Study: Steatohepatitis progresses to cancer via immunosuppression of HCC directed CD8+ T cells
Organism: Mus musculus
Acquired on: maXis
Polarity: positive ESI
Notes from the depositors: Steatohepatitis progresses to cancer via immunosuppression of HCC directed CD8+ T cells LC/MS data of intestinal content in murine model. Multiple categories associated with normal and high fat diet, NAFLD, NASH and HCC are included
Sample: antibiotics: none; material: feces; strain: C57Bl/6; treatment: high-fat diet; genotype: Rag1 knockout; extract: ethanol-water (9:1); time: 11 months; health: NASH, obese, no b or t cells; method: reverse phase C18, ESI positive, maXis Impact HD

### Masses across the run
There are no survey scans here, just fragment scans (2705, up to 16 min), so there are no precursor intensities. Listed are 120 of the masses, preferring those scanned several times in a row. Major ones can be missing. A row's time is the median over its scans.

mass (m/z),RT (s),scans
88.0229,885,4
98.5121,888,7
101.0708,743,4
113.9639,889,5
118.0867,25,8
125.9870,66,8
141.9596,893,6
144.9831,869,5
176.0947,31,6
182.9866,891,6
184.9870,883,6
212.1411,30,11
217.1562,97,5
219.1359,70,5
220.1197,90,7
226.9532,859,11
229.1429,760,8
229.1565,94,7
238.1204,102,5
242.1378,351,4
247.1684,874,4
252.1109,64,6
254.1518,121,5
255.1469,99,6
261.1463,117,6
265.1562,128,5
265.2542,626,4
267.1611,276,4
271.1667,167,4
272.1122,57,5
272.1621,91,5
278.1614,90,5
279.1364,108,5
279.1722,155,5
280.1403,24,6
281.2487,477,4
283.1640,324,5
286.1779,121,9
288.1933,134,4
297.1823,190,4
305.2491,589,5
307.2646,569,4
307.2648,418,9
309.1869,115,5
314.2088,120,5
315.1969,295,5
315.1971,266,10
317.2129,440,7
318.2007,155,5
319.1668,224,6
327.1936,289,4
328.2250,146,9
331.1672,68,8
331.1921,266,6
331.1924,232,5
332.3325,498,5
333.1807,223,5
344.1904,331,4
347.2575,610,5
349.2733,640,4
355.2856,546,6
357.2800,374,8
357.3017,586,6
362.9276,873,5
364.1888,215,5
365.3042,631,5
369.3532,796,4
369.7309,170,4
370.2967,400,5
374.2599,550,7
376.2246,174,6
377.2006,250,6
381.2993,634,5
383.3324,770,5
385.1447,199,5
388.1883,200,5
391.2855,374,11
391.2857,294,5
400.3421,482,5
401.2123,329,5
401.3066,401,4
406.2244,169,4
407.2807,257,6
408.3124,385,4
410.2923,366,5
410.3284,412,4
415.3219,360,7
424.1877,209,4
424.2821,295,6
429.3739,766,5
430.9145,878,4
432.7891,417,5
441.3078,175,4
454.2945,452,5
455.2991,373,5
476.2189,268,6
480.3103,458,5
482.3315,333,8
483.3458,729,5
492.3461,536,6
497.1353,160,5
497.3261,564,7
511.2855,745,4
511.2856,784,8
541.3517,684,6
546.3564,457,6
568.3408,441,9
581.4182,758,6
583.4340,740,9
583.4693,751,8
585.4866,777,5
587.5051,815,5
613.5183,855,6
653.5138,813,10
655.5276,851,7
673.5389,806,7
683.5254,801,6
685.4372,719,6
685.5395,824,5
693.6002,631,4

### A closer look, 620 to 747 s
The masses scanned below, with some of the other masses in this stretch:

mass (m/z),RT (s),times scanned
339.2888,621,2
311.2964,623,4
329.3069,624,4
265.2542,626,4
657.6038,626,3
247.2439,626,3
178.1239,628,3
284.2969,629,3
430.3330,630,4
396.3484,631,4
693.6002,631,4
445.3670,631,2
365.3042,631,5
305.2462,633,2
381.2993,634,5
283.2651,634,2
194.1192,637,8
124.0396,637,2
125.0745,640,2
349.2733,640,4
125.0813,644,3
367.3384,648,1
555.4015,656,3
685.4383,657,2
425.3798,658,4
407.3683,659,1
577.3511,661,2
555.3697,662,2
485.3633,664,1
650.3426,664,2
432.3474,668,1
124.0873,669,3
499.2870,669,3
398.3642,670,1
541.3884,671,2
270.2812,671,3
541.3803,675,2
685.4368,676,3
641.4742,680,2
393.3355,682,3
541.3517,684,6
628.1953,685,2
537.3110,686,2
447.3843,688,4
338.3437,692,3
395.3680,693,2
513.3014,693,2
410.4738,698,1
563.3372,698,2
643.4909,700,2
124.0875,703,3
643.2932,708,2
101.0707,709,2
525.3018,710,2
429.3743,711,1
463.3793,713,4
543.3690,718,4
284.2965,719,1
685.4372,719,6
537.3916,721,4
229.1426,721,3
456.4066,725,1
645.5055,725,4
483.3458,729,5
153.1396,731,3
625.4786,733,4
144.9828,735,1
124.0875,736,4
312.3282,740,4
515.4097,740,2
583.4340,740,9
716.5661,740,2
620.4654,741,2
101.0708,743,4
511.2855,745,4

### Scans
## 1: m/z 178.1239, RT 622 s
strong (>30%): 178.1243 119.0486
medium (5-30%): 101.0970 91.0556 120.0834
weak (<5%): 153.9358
The ion is C11H16NO+. This scan alone may not settle the call.

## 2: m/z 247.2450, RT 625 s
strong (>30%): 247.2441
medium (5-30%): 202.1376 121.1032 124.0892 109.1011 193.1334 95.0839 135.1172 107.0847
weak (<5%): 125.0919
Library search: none. Formula: undetermined.

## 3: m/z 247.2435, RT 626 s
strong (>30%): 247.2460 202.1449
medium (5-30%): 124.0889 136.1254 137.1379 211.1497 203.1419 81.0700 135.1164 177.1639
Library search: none. Formula: undetermined. By mass alone: 81.0700 C6H9+.

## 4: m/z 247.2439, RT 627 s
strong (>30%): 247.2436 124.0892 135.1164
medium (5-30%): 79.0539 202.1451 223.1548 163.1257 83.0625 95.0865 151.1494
The ion is C18H31+. This scan alone may not settle the call. Some main peaks are unassigned, so the spectrum may be mixed.

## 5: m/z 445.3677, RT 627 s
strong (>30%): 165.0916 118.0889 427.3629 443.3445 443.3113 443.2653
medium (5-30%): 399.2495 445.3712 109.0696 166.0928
Tentative composition C29H49O3+. Some main peaks are unassigned, so the spectrum may be mixed.

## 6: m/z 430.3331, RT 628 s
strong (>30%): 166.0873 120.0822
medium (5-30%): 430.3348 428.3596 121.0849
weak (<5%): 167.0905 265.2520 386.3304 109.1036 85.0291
The ion is C27H44NO3+. This scan alone may not settle the call.
Fragment ions:
430.3348 = C27H44NO3+ (precursor)
166.0873 = C9H12NO2+
120.0822 = C8H10N+

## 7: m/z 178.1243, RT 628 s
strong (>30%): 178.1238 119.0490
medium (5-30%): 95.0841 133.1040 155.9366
Tentative composition C11H16NO+. This scan alone may not settle the call.
Fragment ions:
178.1238 = C11H16NO+ (precursor)
119.0490 = C8H7O+ (loss of C3H9N)

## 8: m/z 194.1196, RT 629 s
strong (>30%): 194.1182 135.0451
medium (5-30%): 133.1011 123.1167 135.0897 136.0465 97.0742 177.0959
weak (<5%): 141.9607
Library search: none. Formula: undetermined.

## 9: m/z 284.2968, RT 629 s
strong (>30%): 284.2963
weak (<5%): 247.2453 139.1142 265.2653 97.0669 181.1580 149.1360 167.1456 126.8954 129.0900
Tentative composition C18H38NO+. This scan alone may not settle the call.

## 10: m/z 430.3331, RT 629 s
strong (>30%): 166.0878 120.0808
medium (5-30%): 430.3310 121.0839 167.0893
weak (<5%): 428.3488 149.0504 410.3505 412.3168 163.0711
C27H44NO3+; most likely C27H43NO3 as [M+H]+. No structure assigned. Likely class: Carboxylic acids and derivatives. This scan alone may not settle the call.
Fragment ions:
430.3310 = C27H44NO3+ (precursor)
166.0878 = C9H12NO2+
120.0808 = C8H10N+

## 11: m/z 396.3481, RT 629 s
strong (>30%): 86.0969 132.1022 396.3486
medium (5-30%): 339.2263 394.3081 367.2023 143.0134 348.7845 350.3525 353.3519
A weak lead: FA 18:1 amide of leucine, C24H45NO3, [M+H]+.
Fragment ions:
396.3486 = C24H46NO3+ (precursor)
132.1022 = C6H14NO2+
86.0969 = C5H12N+

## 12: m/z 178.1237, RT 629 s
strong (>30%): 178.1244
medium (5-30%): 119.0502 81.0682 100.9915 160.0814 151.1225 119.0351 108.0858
The ion is C11H16NO+. This scan alone may not settle the call.

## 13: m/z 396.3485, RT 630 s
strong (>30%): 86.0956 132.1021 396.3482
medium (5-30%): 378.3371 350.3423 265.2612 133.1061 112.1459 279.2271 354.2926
The ion is C24H46NO3+. This scan alone may not settle the call.

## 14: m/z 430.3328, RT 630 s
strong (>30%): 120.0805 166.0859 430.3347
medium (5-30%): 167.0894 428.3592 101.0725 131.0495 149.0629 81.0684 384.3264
The ion is C27H44NO3+. This scan alone may not settle the call.
Fragment ions:
430.3347 = C27H44NO3+ (precursor)
384.3264 = C26H42NO+ (loss of CH2O2)
131.0495 = C9H7O+
120.0805 = C8H10N+

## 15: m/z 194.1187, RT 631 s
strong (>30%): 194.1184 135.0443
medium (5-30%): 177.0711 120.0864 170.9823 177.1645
Tentative composition C11H16NO2+.
Fragment ions:
194.1184 = C11H16NO2+ (precursor)
135.0443 = C8H7O2+ (loss of C3H9N)

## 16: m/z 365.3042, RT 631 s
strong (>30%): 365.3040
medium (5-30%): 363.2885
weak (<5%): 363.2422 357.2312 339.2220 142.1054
Tentative composition C21H42NaO3+.

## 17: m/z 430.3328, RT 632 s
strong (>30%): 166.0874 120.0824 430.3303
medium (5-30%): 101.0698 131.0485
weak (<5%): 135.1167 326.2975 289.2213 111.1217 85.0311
C27H44NO3+; most likely C27H43NO3 as [M+H]+. No structure assigned. Likely class: Carboxylic acids and derivatives.
Fragment ions:
430.3303 = C27H44NO3+ (precursor)
166.0874 = C9H12NO2+
135.1167 = C10H15+
120.0824 = C8H10N+

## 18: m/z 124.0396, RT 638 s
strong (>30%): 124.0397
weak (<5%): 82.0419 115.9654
Tentative composition C6H6NO2+. This scan alone may not settle the call.

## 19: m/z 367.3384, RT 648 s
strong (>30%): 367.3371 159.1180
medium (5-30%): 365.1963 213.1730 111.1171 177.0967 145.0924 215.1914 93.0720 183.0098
Tentative composition C27H43+. This scan alone may not settle the call.

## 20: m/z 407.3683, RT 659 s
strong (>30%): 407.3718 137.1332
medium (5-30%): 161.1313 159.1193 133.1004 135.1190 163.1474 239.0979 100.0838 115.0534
Tentative composition C30H47+.

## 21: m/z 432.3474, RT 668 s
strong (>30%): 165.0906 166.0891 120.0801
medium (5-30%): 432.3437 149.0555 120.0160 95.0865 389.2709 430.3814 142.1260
The ion is C27H46NO3+. This scan alone may not settle the call.

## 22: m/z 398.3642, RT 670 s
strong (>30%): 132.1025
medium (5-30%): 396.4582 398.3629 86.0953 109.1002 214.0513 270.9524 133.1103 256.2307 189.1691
[M+H]+ of C24H47NO3; a weak lead is 4-methyl-2-(octadecanoylamino)pentanoic acid, CCCCCCCCCCCCCCCCCC(=O)NC(CC(C)C)C(=O)O or something close to it.

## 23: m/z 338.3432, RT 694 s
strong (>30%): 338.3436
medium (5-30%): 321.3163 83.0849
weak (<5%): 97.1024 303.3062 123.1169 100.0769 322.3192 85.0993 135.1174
C22H44NO+; most likely C22H43NO as [M+H]+. No structure assigned. Likely class: Fatty Acyls.
Fragment ions:
338.3436 = C22H44NO+ (precursor)
321.3163 = C22H41O+ (loss of NH3)
303.3062 = C22H39+ (loss of H2O + NH3)
135.1174 = C10H15+
123.1169 = C9H15+
100.0769 = C5H10NO+
97.1024 = C7H13+

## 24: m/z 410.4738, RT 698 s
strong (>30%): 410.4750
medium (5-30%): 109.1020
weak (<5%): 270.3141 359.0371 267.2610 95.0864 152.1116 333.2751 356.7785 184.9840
Tentative composition C28H60N+.

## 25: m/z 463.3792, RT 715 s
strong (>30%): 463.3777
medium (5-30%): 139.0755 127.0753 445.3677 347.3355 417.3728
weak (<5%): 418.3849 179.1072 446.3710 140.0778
The ion is C29H51O4+.
Fragment ions:
463.3777 = C29H51O4+ (precursor)
445.3677 = C29H49O3+ (loss of H2O)
418.3849 = C28H50O2+•
417.3728 = C28H49O2+ (loss of CH2O2)
179.1072 = C11H15O2+
139.0755 = C8H11O2+
127.0753 = C7H11O2+
Chance of each structure for C29H50O4 [M+H]+:
0.19 Alpha-Tocospiro A, CC(=O)C1(O)C(C)=C(C)C(=O)C12CCC(C)(CCCC(C)CCCC(C)CCCC(C)C)O2
0.15 CC(=O)C12OC(C)(CCCC(C)CCCC(C)CCCC(C)C)CCC1(O)C(=O)C(C)=C2C
0.12 CC1=C2CCC(C)(CCCC(C)CCCC(C)CCCC(C)C)OC23OC3(C)C(C)(O)C1=O
0.06 CC1=C(C)C(=O)C(CCC(C)(O)CCCC(C)CCCC(C)CCCC(C)(C)O)=C(C)C1=O
0.48 none of these

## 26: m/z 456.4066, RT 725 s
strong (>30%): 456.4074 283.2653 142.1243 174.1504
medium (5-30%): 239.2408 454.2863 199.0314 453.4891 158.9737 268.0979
Tentative composition C27H54NO4+.
Fragment ions:
456.4074 = C27H54NO4+ (precursor)
283.2653 = C18H35O2+
174.1504 = C9H20NO2+
142.1243 = C8H16NO+

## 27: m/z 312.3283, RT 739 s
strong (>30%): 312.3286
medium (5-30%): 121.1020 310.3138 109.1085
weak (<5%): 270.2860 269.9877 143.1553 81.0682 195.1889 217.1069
Tentative composition C20H42NO+. This scan alone may not settle the call.

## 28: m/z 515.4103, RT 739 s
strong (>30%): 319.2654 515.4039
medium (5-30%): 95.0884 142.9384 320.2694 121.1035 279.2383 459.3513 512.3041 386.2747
Tentative composition C33H55O4+.
Fragment ions:
459.3513 = C29H47O4+ (loss of C4H8)
319.2654 = C21H35O2+

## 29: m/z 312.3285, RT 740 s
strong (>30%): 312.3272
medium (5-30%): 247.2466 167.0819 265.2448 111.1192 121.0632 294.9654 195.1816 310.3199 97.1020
Tentative composition C20H42NO+. This scan alone may not settle the call.

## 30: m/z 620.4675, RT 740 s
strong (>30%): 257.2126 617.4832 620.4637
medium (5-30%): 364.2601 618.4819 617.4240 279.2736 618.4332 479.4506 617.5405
A weak lead: PE O-28:1, C33H66NO7P, [M+H]+.

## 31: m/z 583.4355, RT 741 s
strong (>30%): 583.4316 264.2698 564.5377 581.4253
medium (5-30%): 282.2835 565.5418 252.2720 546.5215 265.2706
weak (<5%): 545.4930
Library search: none. Formula: undetermined.

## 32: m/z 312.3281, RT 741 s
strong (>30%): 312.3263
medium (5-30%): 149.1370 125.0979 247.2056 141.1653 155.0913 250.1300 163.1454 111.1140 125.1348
Tentative composition C20H42NO+. This scan alone may not settle the call.

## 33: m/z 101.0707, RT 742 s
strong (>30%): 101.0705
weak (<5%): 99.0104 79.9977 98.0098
Tentative composition C4H9N2O+. This scan alone may not settle the call.

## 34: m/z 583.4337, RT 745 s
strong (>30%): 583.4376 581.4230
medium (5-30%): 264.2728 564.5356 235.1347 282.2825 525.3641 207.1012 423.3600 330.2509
Tentative composition C37H59O5+. This scan alone may not settle the call.

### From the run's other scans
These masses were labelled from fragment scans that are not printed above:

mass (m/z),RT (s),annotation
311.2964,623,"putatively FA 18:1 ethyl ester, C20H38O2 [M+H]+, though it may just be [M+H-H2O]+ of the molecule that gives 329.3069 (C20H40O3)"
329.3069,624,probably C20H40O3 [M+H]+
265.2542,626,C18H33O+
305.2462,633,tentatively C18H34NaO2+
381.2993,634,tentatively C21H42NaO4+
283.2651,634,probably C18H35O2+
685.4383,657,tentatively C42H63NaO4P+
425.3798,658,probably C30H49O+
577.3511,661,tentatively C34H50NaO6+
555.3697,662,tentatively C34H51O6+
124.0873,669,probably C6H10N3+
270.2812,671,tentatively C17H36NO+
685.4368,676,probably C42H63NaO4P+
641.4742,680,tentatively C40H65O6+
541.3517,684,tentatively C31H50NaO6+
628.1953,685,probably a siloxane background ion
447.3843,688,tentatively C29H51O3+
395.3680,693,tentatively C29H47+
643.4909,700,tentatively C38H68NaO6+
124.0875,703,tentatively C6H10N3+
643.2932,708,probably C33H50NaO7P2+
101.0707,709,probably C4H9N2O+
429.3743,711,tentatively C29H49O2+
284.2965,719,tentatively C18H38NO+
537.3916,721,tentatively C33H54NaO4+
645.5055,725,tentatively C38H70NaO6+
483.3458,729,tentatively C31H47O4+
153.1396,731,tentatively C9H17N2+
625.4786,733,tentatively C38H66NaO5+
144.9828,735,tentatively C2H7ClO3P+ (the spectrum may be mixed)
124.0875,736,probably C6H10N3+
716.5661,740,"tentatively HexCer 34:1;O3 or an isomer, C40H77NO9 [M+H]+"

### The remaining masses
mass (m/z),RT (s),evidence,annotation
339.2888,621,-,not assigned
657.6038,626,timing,probably [2M+H]+ of the molecule that gives 329.3069 (C20H40O3)
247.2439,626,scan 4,probably C18H31+ (the spectrum may be mixed)
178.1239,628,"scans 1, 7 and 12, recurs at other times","probably C11H16NO+ (perhaps background, or a peak's tail)"
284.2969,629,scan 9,tentatively C18H38NO+
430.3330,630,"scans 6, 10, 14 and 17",probably C27H43NO3 [M+H]+
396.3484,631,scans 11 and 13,"tentatively FA 18:1 amide of leucine, C24H45NO3 [M+H]+"
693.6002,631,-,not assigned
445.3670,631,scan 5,tentatively C29H49O3+ (the spectrum may be mixed)
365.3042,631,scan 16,tentatively C21H42NaO3+
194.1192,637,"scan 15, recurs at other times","tentatively C11H16NO2+ (perhaps background, or a peak's tail)"
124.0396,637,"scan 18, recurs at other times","tentatively C6H6NO2+ (perhaps background, or a peak's tail)"
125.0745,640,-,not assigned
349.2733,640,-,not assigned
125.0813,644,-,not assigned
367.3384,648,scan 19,tentatively C27H43+
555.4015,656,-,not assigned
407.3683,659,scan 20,tentatively C30H47+
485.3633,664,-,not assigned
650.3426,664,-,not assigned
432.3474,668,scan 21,probably C27H46NO3+
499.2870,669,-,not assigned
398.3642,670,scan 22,"tentatively 4-methyl-2-(octadecanoylamino)pentanoic acid or an isomer, C24H47NO3 [M+H]+"
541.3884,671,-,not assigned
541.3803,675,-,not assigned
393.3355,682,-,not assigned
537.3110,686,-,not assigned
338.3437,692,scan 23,probably C22H43NO [M+H]+
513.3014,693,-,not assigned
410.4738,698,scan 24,tentatively C28H60N+
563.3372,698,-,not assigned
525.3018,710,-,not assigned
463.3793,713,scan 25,C29H51O4+
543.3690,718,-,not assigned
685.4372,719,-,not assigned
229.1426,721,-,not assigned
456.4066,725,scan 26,tentatively C27H54NO4+
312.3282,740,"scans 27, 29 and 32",tentatively C20H42NO+
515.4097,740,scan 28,tentatively C33H55O4+
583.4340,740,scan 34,tentatively C37H59O5+
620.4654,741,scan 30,"tentatively PE O-28:1, C33H66NO7P [M+H]+"
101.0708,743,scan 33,tentatively C4H9N2O+
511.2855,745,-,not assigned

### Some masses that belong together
- At 624 s, 2 masses probably come from one molecule, C20H40O3: 329.3069 [M+H]+ and 657.6038 [2M+H]+.